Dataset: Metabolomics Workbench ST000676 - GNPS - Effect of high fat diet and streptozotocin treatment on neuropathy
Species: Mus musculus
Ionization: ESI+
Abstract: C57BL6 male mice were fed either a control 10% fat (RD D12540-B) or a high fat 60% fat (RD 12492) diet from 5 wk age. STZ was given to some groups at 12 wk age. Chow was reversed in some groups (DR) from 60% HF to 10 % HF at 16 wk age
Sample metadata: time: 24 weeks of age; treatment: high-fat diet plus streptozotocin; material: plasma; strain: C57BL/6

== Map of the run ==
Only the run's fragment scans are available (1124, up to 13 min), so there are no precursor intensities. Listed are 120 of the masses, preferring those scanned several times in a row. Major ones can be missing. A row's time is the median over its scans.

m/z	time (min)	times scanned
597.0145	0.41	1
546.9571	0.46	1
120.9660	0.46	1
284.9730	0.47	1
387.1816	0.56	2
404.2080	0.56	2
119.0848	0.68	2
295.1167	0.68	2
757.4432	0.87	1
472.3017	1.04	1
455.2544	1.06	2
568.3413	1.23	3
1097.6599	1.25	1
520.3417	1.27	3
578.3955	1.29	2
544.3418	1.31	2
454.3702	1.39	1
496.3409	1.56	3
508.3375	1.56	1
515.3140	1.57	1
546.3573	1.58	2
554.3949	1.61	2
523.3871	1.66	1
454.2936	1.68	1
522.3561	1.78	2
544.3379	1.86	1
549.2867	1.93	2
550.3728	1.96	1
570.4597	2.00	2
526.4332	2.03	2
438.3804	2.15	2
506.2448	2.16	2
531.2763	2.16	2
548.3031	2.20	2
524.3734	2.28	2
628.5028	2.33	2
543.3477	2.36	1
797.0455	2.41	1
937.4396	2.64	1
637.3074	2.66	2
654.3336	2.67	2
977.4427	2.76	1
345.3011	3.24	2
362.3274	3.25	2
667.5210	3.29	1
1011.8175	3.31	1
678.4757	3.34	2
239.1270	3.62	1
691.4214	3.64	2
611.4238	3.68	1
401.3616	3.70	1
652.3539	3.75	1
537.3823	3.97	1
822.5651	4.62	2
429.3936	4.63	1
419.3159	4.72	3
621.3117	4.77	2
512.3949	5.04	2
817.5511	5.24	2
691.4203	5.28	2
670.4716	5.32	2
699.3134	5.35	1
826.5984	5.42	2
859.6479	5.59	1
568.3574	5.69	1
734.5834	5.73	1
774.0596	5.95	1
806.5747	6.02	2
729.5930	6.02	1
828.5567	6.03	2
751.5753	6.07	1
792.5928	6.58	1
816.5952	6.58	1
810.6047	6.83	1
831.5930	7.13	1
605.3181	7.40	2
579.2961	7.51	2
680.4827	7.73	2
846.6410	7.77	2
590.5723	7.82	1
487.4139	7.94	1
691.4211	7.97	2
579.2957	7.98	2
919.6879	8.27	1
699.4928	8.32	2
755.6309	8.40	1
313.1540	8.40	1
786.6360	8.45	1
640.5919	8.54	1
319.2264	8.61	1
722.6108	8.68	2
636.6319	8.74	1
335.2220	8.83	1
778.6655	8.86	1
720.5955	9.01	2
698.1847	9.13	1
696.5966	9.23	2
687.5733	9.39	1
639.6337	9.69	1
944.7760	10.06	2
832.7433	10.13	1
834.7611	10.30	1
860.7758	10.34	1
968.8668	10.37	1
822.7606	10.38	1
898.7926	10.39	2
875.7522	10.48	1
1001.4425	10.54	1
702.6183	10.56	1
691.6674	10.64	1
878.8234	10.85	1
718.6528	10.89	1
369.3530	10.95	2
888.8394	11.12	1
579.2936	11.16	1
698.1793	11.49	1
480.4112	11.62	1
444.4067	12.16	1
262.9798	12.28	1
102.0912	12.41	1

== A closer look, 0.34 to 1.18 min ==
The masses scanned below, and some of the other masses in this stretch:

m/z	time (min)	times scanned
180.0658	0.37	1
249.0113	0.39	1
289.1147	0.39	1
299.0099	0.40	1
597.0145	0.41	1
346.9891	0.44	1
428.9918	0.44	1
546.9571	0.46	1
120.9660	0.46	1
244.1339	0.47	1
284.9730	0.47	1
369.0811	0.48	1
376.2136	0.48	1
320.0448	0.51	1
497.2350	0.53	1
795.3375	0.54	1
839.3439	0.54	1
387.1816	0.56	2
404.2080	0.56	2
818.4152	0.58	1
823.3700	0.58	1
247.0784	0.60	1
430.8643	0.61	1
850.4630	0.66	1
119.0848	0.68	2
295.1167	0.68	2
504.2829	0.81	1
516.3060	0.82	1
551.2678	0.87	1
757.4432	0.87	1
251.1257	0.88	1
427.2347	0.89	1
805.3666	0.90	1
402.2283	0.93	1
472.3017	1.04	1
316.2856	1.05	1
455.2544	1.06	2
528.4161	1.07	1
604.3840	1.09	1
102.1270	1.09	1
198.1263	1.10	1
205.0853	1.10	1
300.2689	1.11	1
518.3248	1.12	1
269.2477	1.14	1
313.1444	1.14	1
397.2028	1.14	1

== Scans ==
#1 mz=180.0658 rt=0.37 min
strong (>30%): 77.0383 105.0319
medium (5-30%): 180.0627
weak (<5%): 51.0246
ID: Ion formula C9H10NO3+; adduct and structure open. (p = 0.98). Likely class: Benzene and substituted derivatives.
Assigned peaks:
  77.0383 = C6H5+ (loss of C3H5NO3)
  105.0319 = C7H5O+ (loss of C2H5NO2)

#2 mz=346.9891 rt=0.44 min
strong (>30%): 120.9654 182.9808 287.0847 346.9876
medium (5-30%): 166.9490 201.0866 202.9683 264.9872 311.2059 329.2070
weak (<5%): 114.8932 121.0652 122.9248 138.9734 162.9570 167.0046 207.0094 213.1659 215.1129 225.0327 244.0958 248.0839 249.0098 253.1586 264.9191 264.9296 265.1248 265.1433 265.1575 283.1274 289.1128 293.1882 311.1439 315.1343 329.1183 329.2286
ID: Reads as inorganic or metal-containing ion. (p = 0.80)

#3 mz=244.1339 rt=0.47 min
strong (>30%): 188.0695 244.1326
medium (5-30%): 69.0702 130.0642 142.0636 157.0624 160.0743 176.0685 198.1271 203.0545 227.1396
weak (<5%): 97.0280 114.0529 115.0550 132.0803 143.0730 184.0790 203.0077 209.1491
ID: Likely formula C15H17NO2 ([M+H]+, ion C15H18NO2+). (p = 0.96).
Ranked candidates for C15H17NO2 [M+H]+:
  Monaprenylindole A, CC(C)=CCc1ccc2c(CC(=O)O)c[nH]c2c1 0.10
  CC(C)=CCOC(=O)Cc1c[nH]c2ccccc12 (in silico) 0.06
  other 0.84
Assigned peaks:
  69.0702 = C5H9+ (loss of C10H9NO2)
  130.0642 = C9H8N+ (loss of C6H10O2)
  142.0636 = C10H8N+ (loss of C5H10O2)
  160.0743 = C10H10NO+ (loss of C5H8O)
  188.0695 = C11H10NO2+ (loss of C4H8)
  198.1271 = C14H16N+ (loss of CH2O2)
  244.1326 = precursor

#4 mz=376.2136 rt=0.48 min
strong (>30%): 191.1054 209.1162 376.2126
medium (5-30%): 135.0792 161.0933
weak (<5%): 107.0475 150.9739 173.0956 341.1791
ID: Putatively Bisphenol A (2,3-dihydroxypropyl) glycidyl ether (C21H26O5, [M+NH4]+): c1cc(C(C)(C)c2ccc(OCC(O)CO)cc2)ccc1OCC1CO1 Isomers are not excluded.
Assigned peaks:
  135.0792 = C9H11O+
  173.0956 = C12H13O+
  191.1054 = C12H15O2+ (loss of C9H15NO3)
  209.1162 = C12H17O3+ (loss of C9H13NO2)
  376.2126 = precursor

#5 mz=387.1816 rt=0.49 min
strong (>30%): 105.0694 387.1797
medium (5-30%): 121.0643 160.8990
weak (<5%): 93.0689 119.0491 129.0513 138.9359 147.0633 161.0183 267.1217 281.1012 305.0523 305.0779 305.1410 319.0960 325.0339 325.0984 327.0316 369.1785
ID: Tentatively Cc1ccc(C2OC3COC(c4ccc(C)cc4)OC3C(C(O)CO)O2)cc1 (C22H26O6, [M+H]+). This scan alone may not settle the call. (p = 0.56).
Ranked candidates for C22H26O6 [M+H]+:
  Cc1ccc(C2OC3COC(c4ccc(C)cc4)OC3C(C(O)CO)O2)cc1 0.56
  Cc1ccc(COC2OC3COC(c4ccc(C)cc4)OC3C(O)C2O)cc1 0.04
  other 0.40
Assigned peaks:
  105.0694 = C8H9+
  121.0643 = C8H9O+
  267.1217 = C14H19O5+ (loss of C8H8O)
  387.1797 = precursor

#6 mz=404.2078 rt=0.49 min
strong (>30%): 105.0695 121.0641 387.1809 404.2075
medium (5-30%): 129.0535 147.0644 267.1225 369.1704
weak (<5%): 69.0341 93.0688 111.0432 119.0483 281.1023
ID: Elutes with scan 5, and the two masses fit one molecule, C22H26O6, as [M+H]+ there and [M+NH4]+ here. That would make the ion C22H30NO6+.
Ranked candidates for C22H26O6 [M+NH4]+:
  Cc1ccc(C2OC3COC(c4ccc(C)cc4)OC3C(C(O)CO)O2)cc1 0.47
  Cc1cccc(C2OC3COC(c4cccc(C)c4)OC3C(C(O)CO)O2)c1 0.06
  Cc1ccccc1C1OC2COC(c3ccccc3C)OC2C(C(O)CO)O1 0.05
  Cc1ccc(C2OCC(C3OC(c4ccc(C)cc4)OC3C(O)CO)O2)cc1 0.04
  other 0.38
Assigned peaks:
  69.0341 = C4H5O+
  93.0688 = C7H9+
  105.0695 = C8H9+
  121.0641 = C8H9O+
  129.0535 = C6H9O3+
  147.0644 = C6H11O4+
  267.1225 = C14H19O5+ (loss of C8H11NO)
  281.1023 = C14H17O6+ (loss of C8H13N)
  369.1704 = C22H25O5+ (loss of H2O + NH3)
  387.1809 = C22H27O6+ (loss of NH3)
  404.2075 = precursor

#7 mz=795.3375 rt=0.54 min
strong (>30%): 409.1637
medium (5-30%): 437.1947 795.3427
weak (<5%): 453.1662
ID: Comes out with scan 5, and together they fit one molecule, C22H26O6, as [M+H]+ there and [2M+Na]+ here. So this ion is probably C44H52NaO12+.

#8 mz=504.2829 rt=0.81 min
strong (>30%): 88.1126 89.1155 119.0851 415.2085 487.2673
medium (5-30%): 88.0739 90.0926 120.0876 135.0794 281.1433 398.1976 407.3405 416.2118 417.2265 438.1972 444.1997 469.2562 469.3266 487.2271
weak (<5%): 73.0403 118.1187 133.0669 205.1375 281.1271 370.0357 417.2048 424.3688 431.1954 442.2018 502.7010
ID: Small ions: 119.0851 C9H11+, 88.1126 C5H14N+.

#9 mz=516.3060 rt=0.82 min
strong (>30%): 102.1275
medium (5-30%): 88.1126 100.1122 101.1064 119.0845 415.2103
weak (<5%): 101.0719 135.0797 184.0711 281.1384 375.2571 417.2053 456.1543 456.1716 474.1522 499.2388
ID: Small ions: 102.1275 C6H16N+, 101.1064 C5H13N2+, 100.1122 C6H14N+, 88.1126 C5H14N+.

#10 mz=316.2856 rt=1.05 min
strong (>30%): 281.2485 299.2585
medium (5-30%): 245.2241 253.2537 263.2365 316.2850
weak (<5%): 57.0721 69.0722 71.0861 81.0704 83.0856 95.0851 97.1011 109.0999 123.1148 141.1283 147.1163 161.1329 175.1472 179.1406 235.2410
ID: Likely formula C18H34O3 ([M+NH4]+, ion C18H38NO3+). (p = 0.98). Likely class: Fatty Acyls.
Ranked candidates for C18H34O3 [M+NH4]+:
  10-Oxooctadecanoic acid, CCCCCCCCC(=O)CCCCCCCCC(=O)O 0.19
  FA 18:1+1O, CCCCCCCCC1OC1CCCCCCCC(=O)O 0.13
  9-Oxooctadecanoic acid, CCCCCCCCCC(=O)CCCCCCCC(=O)O 0.10
  8-oxo-octadecanoic acid, CCCCCCCCCCC(=O)CCCCCCC(=O)O 0.03
  12-Oxooctadecanoic acid, CCCCCCC(=O)CCCCCCCCCCC(=O)O 0.03
  other 0.52
Assigned peaks:
  245.2241 = C18H29+
  253.2537 = C17H33O+ (loss of CH5NO2)
  263.2365 = C18H31O+ (loss of 2 H2O + NH3)
  281.2485 = C18H33O2+ (loss of H2O + NH3)
  299.2585 = C18H35O3+ (loss of NH3)
  316.2850 = precursor

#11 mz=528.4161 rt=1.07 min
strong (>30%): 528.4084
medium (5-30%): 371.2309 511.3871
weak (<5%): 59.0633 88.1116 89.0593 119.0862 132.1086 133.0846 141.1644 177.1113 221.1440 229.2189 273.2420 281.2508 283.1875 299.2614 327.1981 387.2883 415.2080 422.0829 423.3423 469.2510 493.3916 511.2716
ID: Best ion formula, uncertain: C26H58NO9+. This scan alone may not settle the call. (p = 0.81).
Assigned peaks:
  89.0593 = C4H9O2+
  119.0862 = C9H11+
  133.0846 = C6H13O3+
  141.1644 = C10H21+
  177.1113 = C8H17O4+
  273.2420 = C16H33O3+
  283.1875 = C16H27O4+
  327.1981 = C14H31O8+
  511.3871 = C26H55O9+ (loss of NH3)
  528.4084 = precursor

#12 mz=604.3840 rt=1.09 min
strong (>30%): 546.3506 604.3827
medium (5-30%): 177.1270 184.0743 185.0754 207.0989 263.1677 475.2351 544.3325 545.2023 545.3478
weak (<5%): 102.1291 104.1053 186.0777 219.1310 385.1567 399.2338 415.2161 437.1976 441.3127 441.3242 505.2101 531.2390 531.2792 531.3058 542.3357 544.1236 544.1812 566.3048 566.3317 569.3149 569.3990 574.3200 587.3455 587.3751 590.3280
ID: Ion formula C34H54NO8+; adduct and structure open. (p = 0.95). Likely class: Benzene and substituted derivatives. This scan alone may not settle the call.
Assigned peaks:
  177.1270 = C12H17O+
  399.2338 = C21H35O7+
  441.3127 = C32H41O+
  475.2351 = C26H35O8+ (loss of C8H19N)
  545.3478 = C32H49O7+ (loss of C2H5NO)
  604.3827 = precursor

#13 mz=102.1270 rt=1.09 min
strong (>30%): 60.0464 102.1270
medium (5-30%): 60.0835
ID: Best ion formula, uncertain: C6H16N+.

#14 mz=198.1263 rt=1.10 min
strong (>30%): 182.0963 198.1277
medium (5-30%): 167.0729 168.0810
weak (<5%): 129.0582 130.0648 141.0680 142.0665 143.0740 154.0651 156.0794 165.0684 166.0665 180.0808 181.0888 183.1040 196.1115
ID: Likely formula C14H15N ([M+H]+, ion C14H16N+). (p = 0.83).
Assigned peaks:
  154.0651 = C11H8N+ (loss of C3H8)
  156.0794 = C11H10N+ (loss of C3H6)
  168.0810 = C12H10N+ (loss of C2H6)
  182.0963 = C13H12N+ (loss of CH4)
  198.1277 = precursor

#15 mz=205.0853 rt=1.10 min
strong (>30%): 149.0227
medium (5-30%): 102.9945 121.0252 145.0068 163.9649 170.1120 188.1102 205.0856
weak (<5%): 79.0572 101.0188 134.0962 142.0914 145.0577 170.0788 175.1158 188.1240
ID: Tentatively Monobutyl phthalate, CCCCOC(=O)c1ccccc1C(=O)O (C12H14O4, [M+H-H2O]+). This scan alone may not settle the call. (p = 0.52).
Ranked candidates for C12H14O4 [M+H-H2O]+:
  Monobutyl phthalate, CCCCOC(=O)c1ccccc1C(=O)O 0.52
  other 0.48
Assigned peaks:
  149.0227 = C8H5O3+ (loss of C4H8)
  205.0856 = precursor

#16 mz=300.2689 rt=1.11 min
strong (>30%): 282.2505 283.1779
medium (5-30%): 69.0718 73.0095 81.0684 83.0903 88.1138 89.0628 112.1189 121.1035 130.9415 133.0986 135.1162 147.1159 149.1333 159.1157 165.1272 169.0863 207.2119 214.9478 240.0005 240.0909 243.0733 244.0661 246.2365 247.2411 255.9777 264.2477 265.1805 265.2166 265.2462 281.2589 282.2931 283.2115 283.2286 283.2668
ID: Precursor loses 2 H2O to 264.2477, 3 H2O to 246.2365. Small ions: 149.1333 C11H17+.

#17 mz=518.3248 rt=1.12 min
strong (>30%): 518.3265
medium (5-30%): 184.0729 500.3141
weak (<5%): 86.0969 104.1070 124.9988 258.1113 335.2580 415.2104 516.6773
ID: Level 3: LPC 18:3 | C26H48NO7P | [M+H]+.
Assigned peaks:
  104.1070 = C5H14NO+
  124.9988 = C2H6O4P+
  184.0729 = C5H15NO4P+
  500.3141 = C26H47NO6P+ (loss of H2O)
  518.3265 = precursor

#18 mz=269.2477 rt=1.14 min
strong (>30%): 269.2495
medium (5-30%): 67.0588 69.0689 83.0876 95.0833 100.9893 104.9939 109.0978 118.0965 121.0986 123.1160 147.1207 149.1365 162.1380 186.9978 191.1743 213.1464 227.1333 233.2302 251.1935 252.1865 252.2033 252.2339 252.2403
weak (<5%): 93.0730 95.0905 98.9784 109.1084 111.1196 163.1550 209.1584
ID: Small ions: 69.0689 C5H9+.

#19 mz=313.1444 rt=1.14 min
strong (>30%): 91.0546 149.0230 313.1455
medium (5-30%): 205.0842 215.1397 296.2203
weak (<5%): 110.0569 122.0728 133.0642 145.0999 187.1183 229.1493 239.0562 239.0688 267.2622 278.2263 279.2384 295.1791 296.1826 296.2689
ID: Tentatively Benzyl butyl phthalate, CCCCOC(=O)c1ccccc1C(=O)OCc1ccccc1 or a related isomer (C19H20O4, [M+H]+). (p = 0.70).
Assigned peaks:
  91.0546 = C7H7+
  149.0230 = C8H5O3+ (loss of C11H16O)
  205.0842 = C12H13O3+ (loss of C7H8O)
  313.1455 = precursor

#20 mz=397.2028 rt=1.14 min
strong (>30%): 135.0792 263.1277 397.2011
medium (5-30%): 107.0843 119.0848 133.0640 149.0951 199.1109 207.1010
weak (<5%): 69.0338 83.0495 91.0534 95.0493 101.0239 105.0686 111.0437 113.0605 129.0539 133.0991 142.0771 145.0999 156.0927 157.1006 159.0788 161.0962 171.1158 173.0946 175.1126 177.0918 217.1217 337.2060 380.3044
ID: Best ion formula, uncertain: C24H29O5+. (p = 0.58).
Ranked candidates for C24H30O6 [M+H-H2O]+:
  Dimethyldibenzylidene sorbitol, Cc1ccc(C2OC3COC(c4ccc(C)c(C)c4)OC3C(C(O)CO)O2)cc1C 0.10
  Cc1cc(C)cc(C2OC3COC(c4cc(C)cc(C)c4)OC3C(C(O)CO)O2)c1 0.03
  other 0.87
Assigned peaks:
  91.0534 = C7H7+
  95.0493 = C6H7O+
  101.0239 = C4H5O3+
  105.0686 = C8H9+
  107.0843 = C8H11+
  111.0437 = C6H7O2+
  119.0848 = C9H11+
  129.0539 = C6H9O3+
  133.0640 = C9H9O+
  135.0792 = C9H11O+
  145.0999 = C11H13+
  149.0951 = C10H13O+
  157.1006 = C12H13+
  161.0962 = C11H13O+
  171.1158 = C13H15+
  173.0946 = C12H13O+
  199.1109 = C14H15O+ (loss of C10H14O4)
  207.1010 = C12H15O3+ (loss of C12H14O2)
  217.1217 = C14H17O2+ (loss of C10H12O3)
  263.1277 = C15H19O4+ (loss of C9H10O)
  397.2011 = precursor

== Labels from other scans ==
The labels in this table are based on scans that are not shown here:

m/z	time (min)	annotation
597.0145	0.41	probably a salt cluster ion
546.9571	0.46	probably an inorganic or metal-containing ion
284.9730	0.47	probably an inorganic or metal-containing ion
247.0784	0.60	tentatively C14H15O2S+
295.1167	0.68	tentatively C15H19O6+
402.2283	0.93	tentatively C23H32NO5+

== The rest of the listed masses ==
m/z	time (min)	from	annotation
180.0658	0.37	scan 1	C9H10NO3+
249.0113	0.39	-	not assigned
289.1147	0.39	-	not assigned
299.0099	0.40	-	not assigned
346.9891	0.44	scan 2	probably an inorganic or metal-containing ion
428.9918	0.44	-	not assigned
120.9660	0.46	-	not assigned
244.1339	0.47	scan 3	probably C15H17NO2 [M+H]+
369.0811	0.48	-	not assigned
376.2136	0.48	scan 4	putatively Bisphenol A (2,3-dihydroxypropyl) glycidyl ether, C21H26O5 [M+NH4]+, usually a lab contaminant
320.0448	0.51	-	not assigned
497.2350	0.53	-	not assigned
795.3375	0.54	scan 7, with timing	probably [2M+Na]+ of the molecule that gives 387.1816 (C22H26O6)
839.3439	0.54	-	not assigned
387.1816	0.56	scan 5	tentatively Cc1ccc(C2OC3COC(c4ccc(C)cc4)OC3C(C(O)CO)O2)cc1, C22H26O6 [M+H]+
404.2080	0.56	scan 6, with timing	probably [M+NH4]+ of the molecule that gives 387.1816 (C22H26O6)
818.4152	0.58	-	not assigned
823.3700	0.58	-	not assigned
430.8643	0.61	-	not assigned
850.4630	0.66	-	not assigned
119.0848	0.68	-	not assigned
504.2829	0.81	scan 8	not assigned
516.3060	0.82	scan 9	not assigned
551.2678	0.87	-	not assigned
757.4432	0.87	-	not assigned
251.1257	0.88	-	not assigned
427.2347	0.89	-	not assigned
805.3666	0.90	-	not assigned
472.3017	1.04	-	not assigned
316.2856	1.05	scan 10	probably C18H34O3 [M+NH4]+
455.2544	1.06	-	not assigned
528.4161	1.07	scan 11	tentatively C26H58NO9+
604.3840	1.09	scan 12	probably C34H54NO8+
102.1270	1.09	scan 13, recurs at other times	tentatively C6H16N+ (perhaps background, or a peak's tail)
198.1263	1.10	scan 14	probably C14H15N [M+H]+
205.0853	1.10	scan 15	tentatively Monobutyl phthalate, C12H14O4 [M+H-H2O]+, usually a lab contaminant
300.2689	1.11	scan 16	not assigned
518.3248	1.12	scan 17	LPC 18:3, C26H48NO7P [M+H]+
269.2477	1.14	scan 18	not assigned
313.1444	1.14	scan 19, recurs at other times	tentatively Benzyl butyl phthalate or an isomer, C19H20O4 [M+H]+, usually a lab contaminant (perhaps background, or a peak's tail)
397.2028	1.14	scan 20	tentatively C24H29O5+

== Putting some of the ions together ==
- At 0.56 min, 3 masses probably come from one molecule, tentatively Cc1ccc(C2OC3COC(c4ccc(C)cc4)OC3C(C(O)CO)O2)cc1 (C22H26O6): 387.1816 [M+H]+, 404.2080 [M+NH4]+ and 795.3375 [2M+Na]+.